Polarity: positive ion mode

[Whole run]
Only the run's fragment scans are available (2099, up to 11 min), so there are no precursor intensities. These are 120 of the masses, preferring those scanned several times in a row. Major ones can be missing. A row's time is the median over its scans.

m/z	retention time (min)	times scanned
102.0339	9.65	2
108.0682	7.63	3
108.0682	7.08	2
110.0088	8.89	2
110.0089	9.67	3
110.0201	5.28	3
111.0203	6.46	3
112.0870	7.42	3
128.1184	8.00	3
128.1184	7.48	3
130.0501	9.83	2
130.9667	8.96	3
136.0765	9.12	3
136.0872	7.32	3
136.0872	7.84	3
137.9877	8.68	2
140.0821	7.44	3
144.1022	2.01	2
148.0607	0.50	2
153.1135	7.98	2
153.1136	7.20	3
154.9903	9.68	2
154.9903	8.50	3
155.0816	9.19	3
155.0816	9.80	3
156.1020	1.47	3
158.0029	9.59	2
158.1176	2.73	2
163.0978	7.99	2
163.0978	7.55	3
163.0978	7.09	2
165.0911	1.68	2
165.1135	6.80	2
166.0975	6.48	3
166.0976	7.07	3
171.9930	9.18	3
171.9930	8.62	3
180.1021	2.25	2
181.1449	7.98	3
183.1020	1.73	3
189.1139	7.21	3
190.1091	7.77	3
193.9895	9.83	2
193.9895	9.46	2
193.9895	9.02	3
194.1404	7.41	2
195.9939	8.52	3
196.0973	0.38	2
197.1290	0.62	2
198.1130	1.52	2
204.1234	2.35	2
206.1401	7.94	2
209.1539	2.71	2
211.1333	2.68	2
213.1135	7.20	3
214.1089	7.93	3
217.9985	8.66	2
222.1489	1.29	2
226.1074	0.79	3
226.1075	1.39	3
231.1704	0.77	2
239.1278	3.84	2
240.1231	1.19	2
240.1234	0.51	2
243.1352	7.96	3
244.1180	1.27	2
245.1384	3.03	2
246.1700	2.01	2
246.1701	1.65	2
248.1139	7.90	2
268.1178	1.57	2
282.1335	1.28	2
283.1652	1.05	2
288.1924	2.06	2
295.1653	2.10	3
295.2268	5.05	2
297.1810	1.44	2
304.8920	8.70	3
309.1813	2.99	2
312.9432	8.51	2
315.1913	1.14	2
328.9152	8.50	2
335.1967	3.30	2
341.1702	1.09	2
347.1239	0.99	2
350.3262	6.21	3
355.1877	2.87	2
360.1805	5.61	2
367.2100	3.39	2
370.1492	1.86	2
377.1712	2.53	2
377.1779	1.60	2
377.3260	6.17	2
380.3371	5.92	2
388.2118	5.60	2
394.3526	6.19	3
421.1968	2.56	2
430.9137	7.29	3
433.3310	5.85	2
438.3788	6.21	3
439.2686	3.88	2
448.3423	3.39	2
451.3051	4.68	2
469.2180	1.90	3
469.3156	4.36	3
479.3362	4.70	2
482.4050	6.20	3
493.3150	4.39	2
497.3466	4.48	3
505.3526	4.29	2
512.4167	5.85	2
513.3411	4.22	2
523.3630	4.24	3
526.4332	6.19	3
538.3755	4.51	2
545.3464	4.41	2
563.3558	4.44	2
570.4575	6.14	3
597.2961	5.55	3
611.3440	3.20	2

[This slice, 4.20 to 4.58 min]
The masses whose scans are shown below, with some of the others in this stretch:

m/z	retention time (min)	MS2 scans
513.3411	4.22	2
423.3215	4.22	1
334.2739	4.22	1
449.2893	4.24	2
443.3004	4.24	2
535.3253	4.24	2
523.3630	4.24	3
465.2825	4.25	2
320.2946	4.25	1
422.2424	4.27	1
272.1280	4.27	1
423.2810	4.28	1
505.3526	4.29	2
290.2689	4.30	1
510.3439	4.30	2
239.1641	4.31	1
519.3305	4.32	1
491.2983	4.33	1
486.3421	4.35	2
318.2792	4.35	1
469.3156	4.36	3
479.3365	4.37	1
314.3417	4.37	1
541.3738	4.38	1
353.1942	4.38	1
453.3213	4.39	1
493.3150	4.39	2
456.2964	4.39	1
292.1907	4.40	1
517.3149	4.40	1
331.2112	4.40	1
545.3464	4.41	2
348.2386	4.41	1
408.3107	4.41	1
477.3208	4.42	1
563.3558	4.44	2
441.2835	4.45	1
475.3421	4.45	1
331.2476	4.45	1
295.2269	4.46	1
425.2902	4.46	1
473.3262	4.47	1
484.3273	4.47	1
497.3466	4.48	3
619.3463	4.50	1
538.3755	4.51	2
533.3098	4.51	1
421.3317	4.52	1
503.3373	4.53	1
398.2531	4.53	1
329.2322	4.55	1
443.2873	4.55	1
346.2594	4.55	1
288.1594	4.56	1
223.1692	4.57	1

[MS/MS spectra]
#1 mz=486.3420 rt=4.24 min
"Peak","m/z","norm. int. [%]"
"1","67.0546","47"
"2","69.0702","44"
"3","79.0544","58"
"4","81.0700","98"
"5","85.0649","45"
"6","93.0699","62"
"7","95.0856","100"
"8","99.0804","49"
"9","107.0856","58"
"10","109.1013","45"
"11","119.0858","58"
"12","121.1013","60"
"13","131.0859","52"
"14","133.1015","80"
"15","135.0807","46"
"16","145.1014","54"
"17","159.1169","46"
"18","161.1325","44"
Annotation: Best ion formula, uncertain: C26H48NO7+.
Peak assignments:
67.0546 C5H7+
69.0702 C5H9+
79.0544 C6H7+
81.0700 C6H9+
85.0649 C5H9O+
93.0699 C7H9+
95.0856 C7H11+
99.0804 C6H11O+
107.0856 C8H11+
109.1013 C8H13+
119.0858 C9H11+
121.1013 C9H13+
131.0859 C10H11+
133.1015 C10H13+
135.0807 C9H11O+
145.1014 C11H13+
159.1169 C12H15+
161.1325 C12H17+

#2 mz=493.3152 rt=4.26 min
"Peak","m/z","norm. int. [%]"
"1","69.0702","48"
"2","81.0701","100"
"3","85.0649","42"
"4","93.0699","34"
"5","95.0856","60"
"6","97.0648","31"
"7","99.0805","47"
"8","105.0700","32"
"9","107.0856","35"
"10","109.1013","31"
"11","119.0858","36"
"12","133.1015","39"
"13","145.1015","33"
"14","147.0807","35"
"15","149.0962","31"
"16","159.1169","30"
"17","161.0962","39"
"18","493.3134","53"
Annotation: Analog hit: Ponasterone A | CC(C)CCC(O)C(C)(O)C1CCC2(O)C3=CC(=O)C4CC(O)C(O)CC4(C)C3CCC12C | [M+H]+ | delta +27.9949 | +CO. Ion C28H45O7+, neutral C28H44O7. Treat the relationship as a lead only.
Peak assignments:
69.0702 C5H9+
81.0701 C6H9+
85.0649 C5H9O+
93.0699 C7H9+
95.0856 C7H11+
97.0648 C6H9O+
99.0805 C6H11O+
105.0700 C8H9+
107.0856 C8H11+
109.1013 C8H13+
119.0858 C9H11+
133.1015 C10H13+
145.1015 C11H13+
147.0807 C10H11O+
149.0962 C10H13O+
159.1169 C12H15+
161.0962 C11H13O+
493.3134 C28H45O7+ precursor

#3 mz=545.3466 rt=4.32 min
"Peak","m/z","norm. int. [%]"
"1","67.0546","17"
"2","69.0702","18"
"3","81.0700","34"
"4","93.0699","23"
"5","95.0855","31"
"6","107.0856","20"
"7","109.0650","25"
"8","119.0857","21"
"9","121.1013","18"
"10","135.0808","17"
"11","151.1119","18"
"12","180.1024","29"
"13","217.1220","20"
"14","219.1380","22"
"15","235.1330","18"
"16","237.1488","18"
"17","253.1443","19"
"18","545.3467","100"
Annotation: Best ion formula, uncertain: C32H49O7+. A better scan would help confirm this.
Peak assignments:
67.0546 C5H7+
69.0702 C5H9+
81.0700 C6H9+
93.0699 C7H9+
95.0855 C7H11+
107.0856 C8H11+
109.0650 C7H9O+
119.0857 C9H11+
121.1013 C9H13+
135.0808 C9H11O+
151.1119 C10H15O+
217.1220 C14H17O2+
219.1380 C14H19O2+
235.1330 C14H19O3+
237.1488 C14H21O3+
253.1443 C14H21O4+
545.3467 C32H49O7+ precursor

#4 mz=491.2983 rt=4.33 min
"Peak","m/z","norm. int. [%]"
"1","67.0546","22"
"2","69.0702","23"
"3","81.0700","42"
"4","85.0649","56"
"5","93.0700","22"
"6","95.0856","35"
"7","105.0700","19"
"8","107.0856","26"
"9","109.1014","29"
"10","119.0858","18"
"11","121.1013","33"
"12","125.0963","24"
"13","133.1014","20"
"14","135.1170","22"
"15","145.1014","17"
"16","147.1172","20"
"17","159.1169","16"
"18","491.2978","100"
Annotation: Formula candidates: C28H43O7+ 0.22; C26H44NaO7+ 0.12. By mass alone: 159.1169 C12H15+, 147.1172 C11H15+, 145.1014 C11H13+, 135.1170 C10H15+, 133.1014 C10H13+, 125.0963 C8H13O+, 121.1013 C9H13+, 119.0858 C9H11+, 109.1014 C8H13+, 107.0856 C8H11+, 105.0700 C8H9+, 95.0856 C7H11+, 93.0700 C7H9+, 85.0649 C5H9O+, 81.0700 C6H9+, 69.0702 C5H9+, 67.0546 C5H7+.

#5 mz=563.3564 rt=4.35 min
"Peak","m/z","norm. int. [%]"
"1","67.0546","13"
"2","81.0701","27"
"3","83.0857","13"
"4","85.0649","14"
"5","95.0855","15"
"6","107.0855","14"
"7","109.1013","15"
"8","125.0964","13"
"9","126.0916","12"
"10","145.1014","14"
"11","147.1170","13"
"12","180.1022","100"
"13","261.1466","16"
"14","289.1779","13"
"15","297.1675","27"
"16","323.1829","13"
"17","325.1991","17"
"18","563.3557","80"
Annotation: By mass alone: 147.1170 C11H15+, 145.1014 C11H13+, 126.0916 C7H12NO+, 125.0964 C8H13O+, 109.1013 C8H13+, 107.0855 C8H11+, 95.0855 C7H11+, 85.0649 C5H9O+, 83.0857 C6H11+, 81.0701 C6H9+, 67.0546 C5H7+.

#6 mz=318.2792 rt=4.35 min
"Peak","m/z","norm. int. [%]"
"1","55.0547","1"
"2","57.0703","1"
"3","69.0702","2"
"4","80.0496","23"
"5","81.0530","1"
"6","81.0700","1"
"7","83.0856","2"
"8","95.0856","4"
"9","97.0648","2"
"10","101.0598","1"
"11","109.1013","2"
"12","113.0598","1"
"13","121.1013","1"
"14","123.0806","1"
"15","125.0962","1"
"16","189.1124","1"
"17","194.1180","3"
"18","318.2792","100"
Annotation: The ion is C21H36NO+.
Peak assignments:
55.0547 C4H7+
57.0703 C4H9+
69.0702 C5H9+
80.0496 C5H6N+
81.0700 C6H9+
83.0856 C6H11+
95.0856 C7H11+
97.0648 C6H9O+
109.1013 C8H13+
121.1013 C9H13+
123.0806 C8H11O+
125.0962 C8H13O+
318.2792 C21H36NO+ precursor

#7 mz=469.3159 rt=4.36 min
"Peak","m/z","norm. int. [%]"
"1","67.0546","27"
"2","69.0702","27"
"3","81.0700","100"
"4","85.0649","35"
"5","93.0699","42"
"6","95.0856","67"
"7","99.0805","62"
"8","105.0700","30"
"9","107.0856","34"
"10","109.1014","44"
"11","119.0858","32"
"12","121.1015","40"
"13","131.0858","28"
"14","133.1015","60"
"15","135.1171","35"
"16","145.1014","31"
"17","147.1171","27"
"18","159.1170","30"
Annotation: Formula candidates: C26H45O7+ 0.84. Assuming C26H45O7+: fragments: 159.1170 C12H15+, 147.1171 C11H15+, 145.1014 C11H13+, 135.1171 C10H15+, 133.1015 C10H13+, 131.0858 C10H11+, 121.1015 C9H13+, 119.0858 C9H11+, 109.1014 C8H13+, 107.0856 C8H11+, 105.0700 C8H9+, 99.0805 C6H11O+, 95.0856 C7H11+, 93.0699 C7H9+, 85.0649 C5H9O+, 81.0700 C6H9+, 69.0702 C5H9+, 67.0546 C5H7+.

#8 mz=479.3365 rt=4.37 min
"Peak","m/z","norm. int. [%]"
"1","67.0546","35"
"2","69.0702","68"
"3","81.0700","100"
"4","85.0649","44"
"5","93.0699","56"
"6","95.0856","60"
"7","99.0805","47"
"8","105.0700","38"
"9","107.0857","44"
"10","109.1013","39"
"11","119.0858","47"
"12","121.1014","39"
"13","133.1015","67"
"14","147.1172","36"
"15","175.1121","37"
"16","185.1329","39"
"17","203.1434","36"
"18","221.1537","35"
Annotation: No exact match. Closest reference: Ergosta-7,24(28)-dien-6-one, 2,3,14,20,22-pentahydroxy-, (2beta,3beta,5beta,22R)-, C=C(CC(O)C(C)(O)C1CCC2(O)C3=CC(=O)C4CC(O)C(O)CC4(C)C3CCC12C)C(C)C ([M+H]+ 477.3211), shifted by +2.0157 (+H2). Formula C28H46O6, [M+H]+. The scaffold is a hypothesis.
Peak assignments:
67.0546 C5H7+
69.0702 C5H9+
81.0700 C6H9+
93.0699 C7H9+
95.0856 C7H11+
99.0805 C6H11O+
105.0700 C8H9+
107.0857 C8H11+
109.1013 C8H13+
119.0858 C9H11+
121.1014 C9H13+
133.1015 C10H13+
147.1172 C11H15+
175.1121 C12H15O+
185.1329 C14H17+

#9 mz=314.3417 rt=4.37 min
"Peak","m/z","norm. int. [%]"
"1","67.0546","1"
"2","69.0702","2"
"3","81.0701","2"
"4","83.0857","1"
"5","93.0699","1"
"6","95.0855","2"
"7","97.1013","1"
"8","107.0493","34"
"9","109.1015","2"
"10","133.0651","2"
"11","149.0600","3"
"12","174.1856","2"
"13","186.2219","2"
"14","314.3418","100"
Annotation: Best ion formula, uncertain: C20H44NO+.

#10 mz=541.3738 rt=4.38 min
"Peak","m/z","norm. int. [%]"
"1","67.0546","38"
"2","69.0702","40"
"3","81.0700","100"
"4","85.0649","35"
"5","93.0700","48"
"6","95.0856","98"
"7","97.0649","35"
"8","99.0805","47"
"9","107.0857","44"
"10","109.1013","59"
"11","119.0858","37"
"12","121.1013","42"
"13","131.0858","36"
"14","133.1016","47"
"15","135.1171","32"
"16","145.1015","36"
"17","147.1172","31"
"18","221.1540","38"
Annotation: Formula candidates: C30H53O8+ 0.81. Top candidate: [M+H]+ of C30H52O8. Assuming C30H53O8+: peaks explained: 221.1540 C14H21O2+, 147.1172 C11H15+, 145.1015 C11H13+, 135.1171 C10H15+, 133.1016 C10H13+, 131.0858 C10H11+, 121.1013 C9H13+, 119.0858 C9H11+, 109.1013 C8H13+, 107.0857 C8H11+, 99.0805 C6H11O+, 97.0649 C6H9O+, 95.0856 C7H11+, 93.0700 C7H9+, 85.0649 C5H9O+, 81.0700 C6H9+, 69.0702 C5H9+, 67.0546 C5H7+.

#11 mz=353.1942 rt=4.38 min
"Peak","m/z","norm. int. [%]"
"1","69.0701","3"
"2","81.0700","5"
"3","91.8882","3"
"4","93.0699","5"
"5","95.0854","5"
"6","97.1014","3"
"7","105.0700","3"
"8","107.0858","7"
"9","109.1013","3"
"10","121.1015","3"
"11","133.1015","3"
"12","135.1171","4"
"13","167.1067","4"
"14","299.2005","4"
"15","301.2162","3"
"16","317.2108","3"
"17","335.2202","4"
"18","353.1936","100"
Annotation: Likely formula C17H30O6 ([M+Na]+, ion C17H30NaO6+). Another ion of the same compound would help confirm this.
Peak assignments:
69.0701 C5H9+
81.0700 C6H9+
93.0699 C7H9+
95.0854 C7H11+
97.1014 C7H13+
105.0700 C8H9+
107.0858 C8H11+
109.1013 C8H13+
121.1015 C9H13+
133.1015 C10H13+
135.1171 C10H15+
167.1067 C10H15O2+
353.1936 C17H30NaO6+ precursor

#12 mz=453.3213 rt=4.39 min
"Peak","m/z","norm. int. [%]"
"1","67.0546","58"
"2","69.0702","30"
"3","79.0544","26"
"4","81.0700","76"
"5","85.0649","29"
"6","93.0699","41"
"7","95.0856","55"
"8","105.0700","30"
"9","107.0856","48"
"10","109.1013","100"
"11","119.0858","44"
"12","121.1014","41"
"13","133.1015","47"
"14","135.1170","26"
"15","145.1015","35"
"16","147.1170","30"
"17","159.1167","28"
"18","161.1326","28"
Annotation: Best ion formula, uncertain: C26H45O6+. Another ion of the same compound would help confirm this.
Peak assignments:
67.0546 C5H7+
69.0702 C5H9+
79.0544 C6H7+
81.0700 C6H9+
85.0649 C5H9O+
93.0699 C7H9+
95.0856 C7H11+
105.0700 C8H9+
107.0856 C8H11+
109.1013 C8H13+
119.0858 C9H11+
121.1014 C9H13+
133.1015 C10H13+
135.1170 C10H15+
145.1015 C11H13+
147.1170 C11H15+
159.1167 C12H15+
161.1326 C12H17+

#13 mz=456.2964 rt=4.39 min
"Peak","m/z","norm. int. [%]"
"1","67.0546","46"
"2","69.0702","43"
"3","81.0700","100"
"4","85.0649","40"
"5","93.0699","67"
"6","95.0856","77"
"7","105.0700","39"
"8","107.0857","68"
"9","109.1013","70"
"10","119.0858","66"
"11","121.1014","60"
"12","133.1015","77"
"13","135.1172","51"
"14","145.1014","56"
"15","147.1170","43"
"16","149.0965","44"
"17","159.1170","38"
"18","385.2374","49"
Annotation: Likely formula C24H38O7 ([M+NH4]+, ion C24H42NO7+).
Peak assignments:
67.0546 C5H7+
69.0702 C5H9+
81.0700 C6H9+
85.0649 C5H9O+
93.0699 C7H9+
95.0856 C7H11+
105.0700 C8H9+
107.0857 C8H11+
109.1013 C8H13+
119.0858 C9H11+
121.1014 C9H13+
133.1015 C10H13+
135.1172 C10H15+
145.1014 C11H13+
147.1170 C11H15+
149.0965 C10H13O+
159.1170 C12H15+
385.2374 C24H33O4+

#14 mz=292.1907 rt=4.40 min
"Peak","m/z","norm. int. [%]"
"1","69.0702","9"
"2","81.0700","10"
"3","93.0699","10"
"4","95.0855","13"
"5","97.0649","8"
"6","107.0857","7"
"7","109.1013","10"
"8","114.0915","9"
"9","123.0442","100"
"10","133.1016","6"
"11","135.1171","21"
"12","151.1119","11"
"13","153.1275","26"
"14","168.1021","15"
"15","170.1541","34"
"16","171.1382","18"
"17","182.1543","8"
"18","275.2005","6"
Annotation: [M+H]+ of C17H25NO3; best candidate, uncertain: N-[(3,4-dihydroxyphenyl)methyl]-8-methylnon-6-enamide, CC(C)C=CCCCCC(=O)NCc1ccc(O)c(O)c1.
Chance of each structure for C17H25NO3 [M+H]+:
N-[(3,4-dihydroxyphenyl)methyl]-8-methylnon-6-enamide, CC(C)C=CCCCCC(=O)NCc1ccc(O)c(O)c1: 0.58
something else: 0.42
Peak assignments:
69.0702 C5H9+
81.0700 C6H9+
93.0699 C7H9+
95.0855 C7H11+
97.0649 C6H9O+
107.0857 C8H11+
109.1013 C8H13+
114.0915 C6H12NO+
123.0442 C7H7O2+
133.1016 C10H13+
135.1171 C10H15+
151.1119 C10H15O+
153.1275 C10H17O+
168.1021 C9H14NO2+
170.1541 C10H20NO+
171.1382 C10H19O2+
182.1543 C11H20NO+

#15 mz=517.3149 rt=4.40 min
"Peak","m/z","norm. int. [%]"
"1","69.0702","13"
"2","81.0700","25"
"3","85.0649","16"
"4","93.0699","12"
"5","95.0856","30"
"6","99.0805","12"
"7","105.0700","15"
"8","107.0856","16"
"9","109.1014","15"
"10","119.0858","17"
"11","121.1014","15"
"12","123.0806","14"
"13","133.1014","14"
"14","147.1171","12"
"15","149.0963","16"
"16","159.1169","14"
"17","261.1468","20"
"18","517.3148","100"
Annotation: By mass alone: 159.1169 C12H15+, 149.0963 C10H13O+, 147.1171 C11H15+, 133.1014 C10H13+, 123.0806 C8H11O+, 121.1014 C9H13+, 119.0858 C9H11+, 109.1014 C8H13+, 107.0856 C8H11+, 105.0700 C8H9+, 99.0805 C6H11O+, 95.0856 C7H11+, 93.0699 C7H9+, 85.0649 C5H9O+, 81.0700 C6H9+, 69.0702 C5H9+.

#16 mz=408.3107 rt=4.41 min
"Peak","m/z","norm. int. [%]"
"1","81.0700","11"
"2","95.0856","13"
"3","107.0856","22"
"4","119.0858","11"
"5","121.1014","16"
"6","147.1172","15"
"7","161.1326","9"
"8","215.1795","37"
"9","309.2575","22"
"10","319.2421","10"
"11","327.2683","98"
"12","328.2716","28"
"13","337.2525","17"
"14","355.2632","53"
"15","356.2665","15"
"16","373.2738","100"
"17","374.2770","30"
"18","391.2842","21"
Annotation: [M+NH4]+ of C24H38O4; best candidate, uncertain: 12-Ketolithocholic acid, CC(CCC(=O)O)C1CCC2C3CCC4CC(O)CCC4(C)C3CC(=O)C12C. Class: Steroids and steroid derivatives.
Chance of each structure for C24H38O4 [M+NH4]+:
12-Ketolithocholic acid, CC(CCC(=O)O)C1CCC2C3CCC4CC(O)CCC4(C)C3CC(=O)C12C: 0.55
7beta-Hydroxy-12-oxo-5beta-cholan-24-oic Acid, CC(CCC(=O)O)C1CCC2C3C(O)CC4CCCCC4(C)C3CC(=O)C12C: 0.07
3a,7k-chenodeoxy-cholic-acid, CC(CCC(=O)O)C1CCC2C3C(=O)CC4CC(O)CCC4(C)C3CCC12C: 0.06
something else: 0.32
Peak assignments:
81.0700 C6H9+
95.0856 C7H11+
107.0856 C8H11+
119.0858 C9H11+
121.1014 C9H13+
147.1172 C11H15+
161.1326 C12H17+
215.1795 C16H23+
309.2575 C23H33+
319.2421 C24H31+
327.2683 C23H35O+
337.2525 C24H33O+
355.2632 C24H35O2+ (2 H2O + NH3 lost)
373.2738 C24H37O3+ (H2O + NH3 lost)
391.2842 C24H39O4+ (NH3 lost)

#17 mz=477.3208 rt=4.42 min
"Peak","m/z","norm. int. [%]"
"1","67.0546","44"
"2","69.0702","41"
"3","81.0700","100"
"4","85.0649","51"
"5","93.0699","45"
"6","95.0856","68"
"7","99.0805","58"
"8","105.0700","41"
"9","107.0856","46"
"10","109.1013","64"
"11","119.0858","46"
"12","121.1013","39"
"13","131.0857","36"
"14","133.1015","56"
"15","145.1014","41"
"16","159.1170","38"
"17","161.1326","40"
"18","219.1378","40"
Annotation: The ion is C28H45O6+. Class: Prenol lipids.
Peak assignments:
67.0546 C5H7+
69.0702 C5H9+
81.0700 C6H9+
85.0649 C5H9O+
93.0699 C7H9+
95.0856 C7H11+
99.0805 C6H11O+
105.0700 C8H9+
107.0856 C8H11+
109.1013 C8H13+
119.0858 C9H11+
121.1013 C9H13+
131.0857 C10H11+
133.1015 C10H13+
145.1014 C11H13+
159.1170 C12H15+
161.1326 C12H17+
219.1378 C14H19O2+

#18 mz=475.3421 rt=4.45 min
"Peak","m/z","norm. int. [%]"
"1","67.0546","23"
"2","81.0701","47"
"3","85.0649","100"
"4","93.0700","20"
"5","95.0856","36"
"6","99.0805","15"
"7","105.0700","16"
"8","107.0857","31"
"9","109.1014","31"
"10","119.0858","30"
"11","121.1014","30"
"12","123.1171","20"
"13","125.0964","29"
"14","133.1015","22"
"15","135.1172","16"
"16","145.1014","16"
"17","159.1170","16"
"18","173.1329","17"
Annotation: Best ion formula, uncertain: C29H47O5+.
Peak assignments:
67.0546 C5H7+
81.0701 C6H9+
85.0649 C5H9O+
93.0700 C7H9+
95.0856 C7H11+
99.0805 C6H11O+
105.0700 C8H9+
107.0857 C8H11+
109.1014 C8H13+
119.0858 C9H11+
121.1014 C9H13+
123.1171 C9H15+
125.0964 C8H13O+
133.1015 C10H13+
135.1172 C10H15+
145.1014 C11H13+
159.1170 C12H15+
173.1329 C13H17+

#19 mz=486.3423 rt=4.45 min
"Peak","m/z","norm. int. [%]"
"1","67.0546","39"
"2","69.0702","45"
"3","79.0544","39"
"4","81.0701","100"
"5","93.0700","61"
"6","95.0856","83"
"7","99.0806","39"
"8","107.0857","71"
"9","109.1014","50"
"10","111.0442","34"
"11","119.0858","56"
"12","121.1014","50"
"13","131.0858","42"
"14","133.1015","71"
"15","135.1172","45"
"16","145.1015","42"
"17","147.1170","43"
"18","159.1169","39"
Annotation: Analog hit: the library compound | CC(CCOC(=O)CCC(=O)O)CCC1(C)C(C)CCC2(C)C1CC(O)C(O)C2(C)O | [M+NH4]+ | delta +26.0157 | +C2H2. That gives C26H44O7 ([M+NH4]+). The link is tentative.
Peak assignments:
67.0546 C5H7+
69.0702 C5H9+
79.0544 C6H7+
81.0701 C6H9+
93.0700 C7H9+
95.0856 C7H11+
107.0857 C8H11+
109.1014 C8H13+
119.0858 C9H11+
121.1014 C9H13+
131.0858 C10H11+
133.1015 C10H13+
135.1172 C10H15+
145.1015 C11H13+
147.1170 C11H15+
159.1169 C12H15+

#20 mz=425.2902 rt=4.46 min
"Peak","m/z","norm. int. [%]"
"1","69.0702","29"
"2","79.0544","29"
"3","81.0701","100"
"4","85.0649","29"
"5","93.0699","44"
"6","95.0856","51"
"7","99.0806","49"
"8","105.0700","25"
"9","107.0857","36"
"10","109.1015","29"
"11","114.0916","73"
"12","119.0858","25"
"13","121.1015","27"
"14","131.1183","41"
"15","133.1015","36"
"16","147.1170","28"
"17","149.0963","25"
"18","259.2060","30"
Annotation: Likely formula C24H40O6 ([M+H]+, ion C24H41O6+).
Chance of each structure for C24H40O6 [M+H]+:
muqubilone, CC(=O)CCCC(C)(C)C(=O)CCC(C)=CCCC1(C)CCC(C(C)C(=O)O)OO1: 0.23
CCC1C(CCCCCCC2(C)CC(C)(CC(=O)O)OO2)C2C(O)C(O)C=C(C)C12: 0.04
something else: 0.73
Peak assignments:
69.0702 C5H9+
79.0544 C6H7+
81.0701 C6H9+
85.0649 C5H9O+
93.0699 C7H9+
95.0856 C7H11+
99.0806 C6H11O+
105.0700 C8H9+
107.0857 C8H11+
109.1015 C8H13+
119.0858 C9H11+
121.1015 C9H13+
133.1015 C10H13+
147.1170 C11H15+
149.0963 C10H13O+
259.2060 C18H27O+

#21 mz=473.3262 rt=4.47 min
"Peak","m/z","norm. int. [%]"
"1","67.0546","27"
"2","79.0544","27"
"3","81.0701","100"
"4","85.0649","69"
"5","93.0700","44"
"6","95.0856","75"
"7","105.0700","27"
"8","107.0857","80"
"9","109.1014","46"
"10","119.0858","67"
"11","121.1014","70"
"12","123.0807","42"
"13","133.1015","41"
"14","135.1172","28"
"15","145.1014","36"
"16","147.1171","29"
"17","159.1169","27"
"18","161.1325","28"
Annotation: Likely formula C27H46O5 ([M+Na]+, ion C27H46NaO5+).
Peak assignments:
67.0546 C5H7+
79.0544 C6H7+
81.0701 C6H9+
85.0649 C5H9O+
93.0700 C7H9+
95.0856 C7H11+
105.0700 C8H9+
107.0857 C8H11+
109.1014 C8H13+
119.0858 C9H11+
121.1014 C9H13+
123.0807 C8H11O+
133.1015 C10H13+
135.1172 C10H15+
145.1014 C11H13+
147.1171 C11H15+
159.1169 C12H15+
161.1325 C12H17+

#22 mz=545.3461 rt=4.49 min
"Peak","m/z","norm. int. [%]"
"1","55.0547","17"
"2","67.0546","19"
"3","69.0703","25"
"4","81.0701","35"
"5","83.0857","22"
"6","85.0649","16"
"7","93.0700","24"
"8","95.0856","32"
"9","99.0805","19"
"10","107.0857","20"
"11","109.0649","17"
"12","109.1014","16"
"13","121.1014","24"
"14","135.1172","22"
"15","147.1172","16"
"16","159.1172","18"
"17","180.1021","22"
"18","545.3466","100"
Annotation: Best ion formula, uncertain: C32H49O7+.
Peak assignments:
55.0547 C4H7+
67.0546 C5H7+
69.0703 C5H9+
81.0701 C6H9+
83.0857 C6H11+
85.0649 C5H9O+
93.0700 C7H9+
95.0856 C7H11+
99.0805 C6H11O+
107.0857 C8H11+
109.0649 C7H9O+
109.1014 C8H13+
121.1014 C9H13+
135.1172 C10H15+
147.1172 C11H15+
159.1172 C12H15+
545.3466 C32H49O7+ precursor

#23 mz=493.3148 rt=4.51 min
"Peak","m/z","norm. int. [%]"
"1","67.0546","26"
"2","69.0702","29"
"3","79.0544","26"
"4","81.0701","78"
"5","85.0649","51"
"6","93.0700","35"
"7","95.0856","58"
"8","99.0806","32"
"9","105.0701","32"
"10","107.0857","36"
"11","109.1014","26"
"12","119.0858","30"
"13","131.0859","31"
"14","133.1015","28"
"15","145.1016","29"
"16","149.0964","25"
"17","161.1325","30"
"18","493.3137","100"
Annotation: C28H45O7+ fits the precursor's mass; [M+H]+ of C28H44O7. Structure not assigned.
Peak assignments:
67.0546 C5H7+
69.0702 C5H9+
79.0544 C6H7+
81.0701 C6H9+
85.0649 C5H9O+
93.0700 C7H9+
95.0856 C7H11+
99.0806 C6H11O+
105.0701 C8H9+
107.0857 C8H11+
109.1014 C8H13+
119.0858 C9H11+
131.0859 C10H11+
133.1015 C10H13+
145.1016 C11H13+
149.0964 C10H13O+
161.1325 C12H17+
493.3137 C28H45O7+ precursor

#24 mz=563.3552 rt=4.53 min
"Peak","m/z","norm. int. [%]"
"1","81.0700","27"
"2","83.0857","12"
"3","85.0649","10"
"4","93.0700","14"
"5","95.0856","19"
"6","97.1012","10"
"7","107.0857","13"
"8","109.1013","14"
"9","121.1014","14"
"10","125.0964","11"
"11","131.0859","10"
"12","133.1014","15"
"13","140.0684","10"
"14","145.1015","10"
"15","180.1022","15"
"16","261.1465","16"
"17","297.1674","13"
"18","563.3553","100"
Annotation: By mass alone: 145.1015 C11H13+, 133.1014 C10H13+, 131.0859 C10H11+, 125.0964 C8H13O+, 121.1014 C9H13+, 109.1013 C8H13+, 107.0857 C8H11+, 97.1012 C7H13+, 95.0856 C7H11+, 93.0700 C7H9+, 85.0649 C5H9O+, 83.0857 C6H11+, 81.0700 C6H9+.

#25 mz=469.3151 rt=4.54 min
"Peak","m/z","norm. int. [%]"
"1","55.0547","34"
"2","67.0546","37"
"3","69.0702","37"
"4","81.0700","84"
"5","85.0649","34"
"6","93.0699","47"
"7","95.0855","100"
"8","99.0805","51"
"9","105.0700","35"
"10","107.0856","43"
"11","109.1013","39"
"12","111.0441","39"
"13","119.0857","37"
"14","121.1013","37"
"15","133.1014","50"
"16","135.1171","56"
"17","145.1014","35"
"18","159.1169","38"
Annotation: Appears at about the same time as scan 19, and the two masses fit one molecule, C26H44O7, as [M+NH4]+ there and [M+H]+ here. So this ion is probably C26H45O7+.
Peak assignments:
55.0547 C4H7+
67.0546 C5H7+
69.0702 C5H9+
81.0700 C6H9+
85.0649 C5H9O+
93.0699 C7H9+
95.0855 C7H11+
99.0805 C6H11O+
105.0700 C8H9+
107.0856 C8H11+
109.1013 C8H13+
111.0441 C6H7O2+
119.0857 C9H11+
121.1013 C9H13+
133.1014 C10H13+
135.1171 C10H15+
145.1014 C11H13+
159.1169 C12H15+

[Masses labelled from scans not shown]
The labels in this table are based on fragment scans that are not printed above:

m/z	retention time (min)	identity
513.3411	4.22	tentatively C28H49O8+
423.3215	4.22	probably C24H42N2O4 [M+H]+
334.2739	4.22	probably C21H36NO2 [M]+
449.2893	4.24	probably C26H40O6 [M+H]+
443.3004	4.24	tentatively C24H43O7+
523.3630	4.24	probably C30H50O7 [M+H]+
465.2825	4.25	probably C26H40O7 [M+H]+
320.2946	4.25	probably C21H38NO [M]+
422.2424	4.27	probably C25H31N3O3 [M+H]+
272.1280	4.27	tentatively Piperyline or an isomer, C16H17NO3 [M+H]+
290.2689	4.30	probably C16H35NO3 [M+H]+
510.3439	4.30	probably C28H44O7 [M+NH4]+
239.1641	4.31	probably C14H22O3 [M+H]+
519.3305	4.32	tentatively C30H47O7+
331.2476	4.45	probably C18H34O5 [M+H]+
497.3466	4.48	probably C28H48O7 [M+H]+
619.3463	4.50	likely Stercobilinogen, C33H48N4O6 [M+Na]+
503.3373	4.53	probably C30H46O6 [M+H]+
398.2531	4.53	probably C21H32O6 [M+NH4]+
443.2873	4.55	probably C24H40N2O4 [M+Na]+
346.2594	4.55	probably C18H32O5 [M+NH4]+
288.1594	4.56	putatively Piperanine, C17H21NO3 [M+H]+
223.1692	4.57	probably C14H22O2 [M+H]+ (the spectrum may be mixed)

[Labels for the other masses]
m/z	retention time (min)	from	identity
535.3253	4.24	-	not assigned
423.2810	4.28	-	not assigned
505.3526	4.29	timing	probably [M+H-H2O]+ of the molecule that gives 523.3630 (C30H50O7)
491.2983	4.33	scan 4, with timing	probably [M+Na]+ of the molecule that gives 486.3421 (C26H44O7)
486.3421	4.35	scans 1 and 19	probably C26H44O7 [M+NH4]+
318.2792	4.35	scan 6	C21H36NO+
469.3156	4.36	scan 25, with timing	probably [M+H]+ of the molecule that gives 486.3421 (C26H44O7)
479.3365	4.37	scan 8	probably C28H46O6 [M+H]+
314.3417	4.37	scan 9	tentatively C20H44NO+
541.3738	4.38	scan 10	not assigned
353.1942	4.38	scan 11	probably C17H30O6 [M+Na]+
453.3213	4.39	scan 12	tentatively C26H45O6+
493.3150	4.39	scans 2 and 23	probably C28H44O7 [M+H]+
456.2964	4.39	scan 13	probably C24H38O7 [M+NH4]+
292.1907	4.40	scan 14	tentatively N-[(3,4-dihydroxyphenyl)methyl]-8-methylnon-6-enamide, C17H25NO3 [M+H]+
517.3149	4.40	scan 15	not assigned
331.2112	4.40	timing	probably [M+H]+ of the molecule that gives 353.1942 (C17H30O6)
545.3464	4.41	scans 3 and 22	tentatively C32H49O7+
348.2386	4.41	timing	probably [M+NH4]+ of the molecule that gives 353.1942 (C17H30O6)
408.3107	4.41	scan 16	tentatively 12-Ketolithocholic acid, C24H38O4 [M+NH4]+
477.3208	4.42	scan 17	C28H45O6+
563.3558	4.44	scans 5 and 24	not assigned
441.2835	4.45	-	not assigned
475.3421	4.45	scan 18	tentatively C29H47O5+
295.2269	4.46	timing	probably [M+H-2H2O]+ of the molecule that gives 331.2476 (C18H34O5)
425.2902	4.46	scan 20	probably C24H40O6 [M+H]+
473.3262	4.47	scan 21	probably C27H46O5 [M+Na]+
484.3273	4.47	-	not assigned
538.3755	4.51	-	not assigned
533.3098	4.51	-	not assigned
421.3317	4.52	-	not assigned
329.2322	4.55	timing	probably [M+H]+ of the molecule that gives 346.2594 (C18H32O5)

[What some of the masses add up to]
- At 4.24 min, 2 masses probably come from one molecule, C30H50O7: 523.3630 [M+H]+ and 505.3526 [M+H-H2O]+.
- At 4.35 min, 3 masses probably come from one molecule, C26H44O7: 486.3421 [M+NH4]+, 469.3156 [M+H]+ and 491.2983 [M+Na]+.
- At 4.38 min, 3 masses probably come from one molecule, C17H30O6: 353.1942 [M+Na]+, 331.2112 [M+H]+ and 348.2386 [M+NH4]+.
- At 4.45 min, 2 masses probably come from one molecule, C18H34O5: 331.2476 [M+H]+ and 295.2269 [M+H-2H2O]+.
- At 4.55 min, 2 masses probably come from one molecule, C18H32O5: 346.2594 [M+NH4]+ and 329.2322 [M+H]+.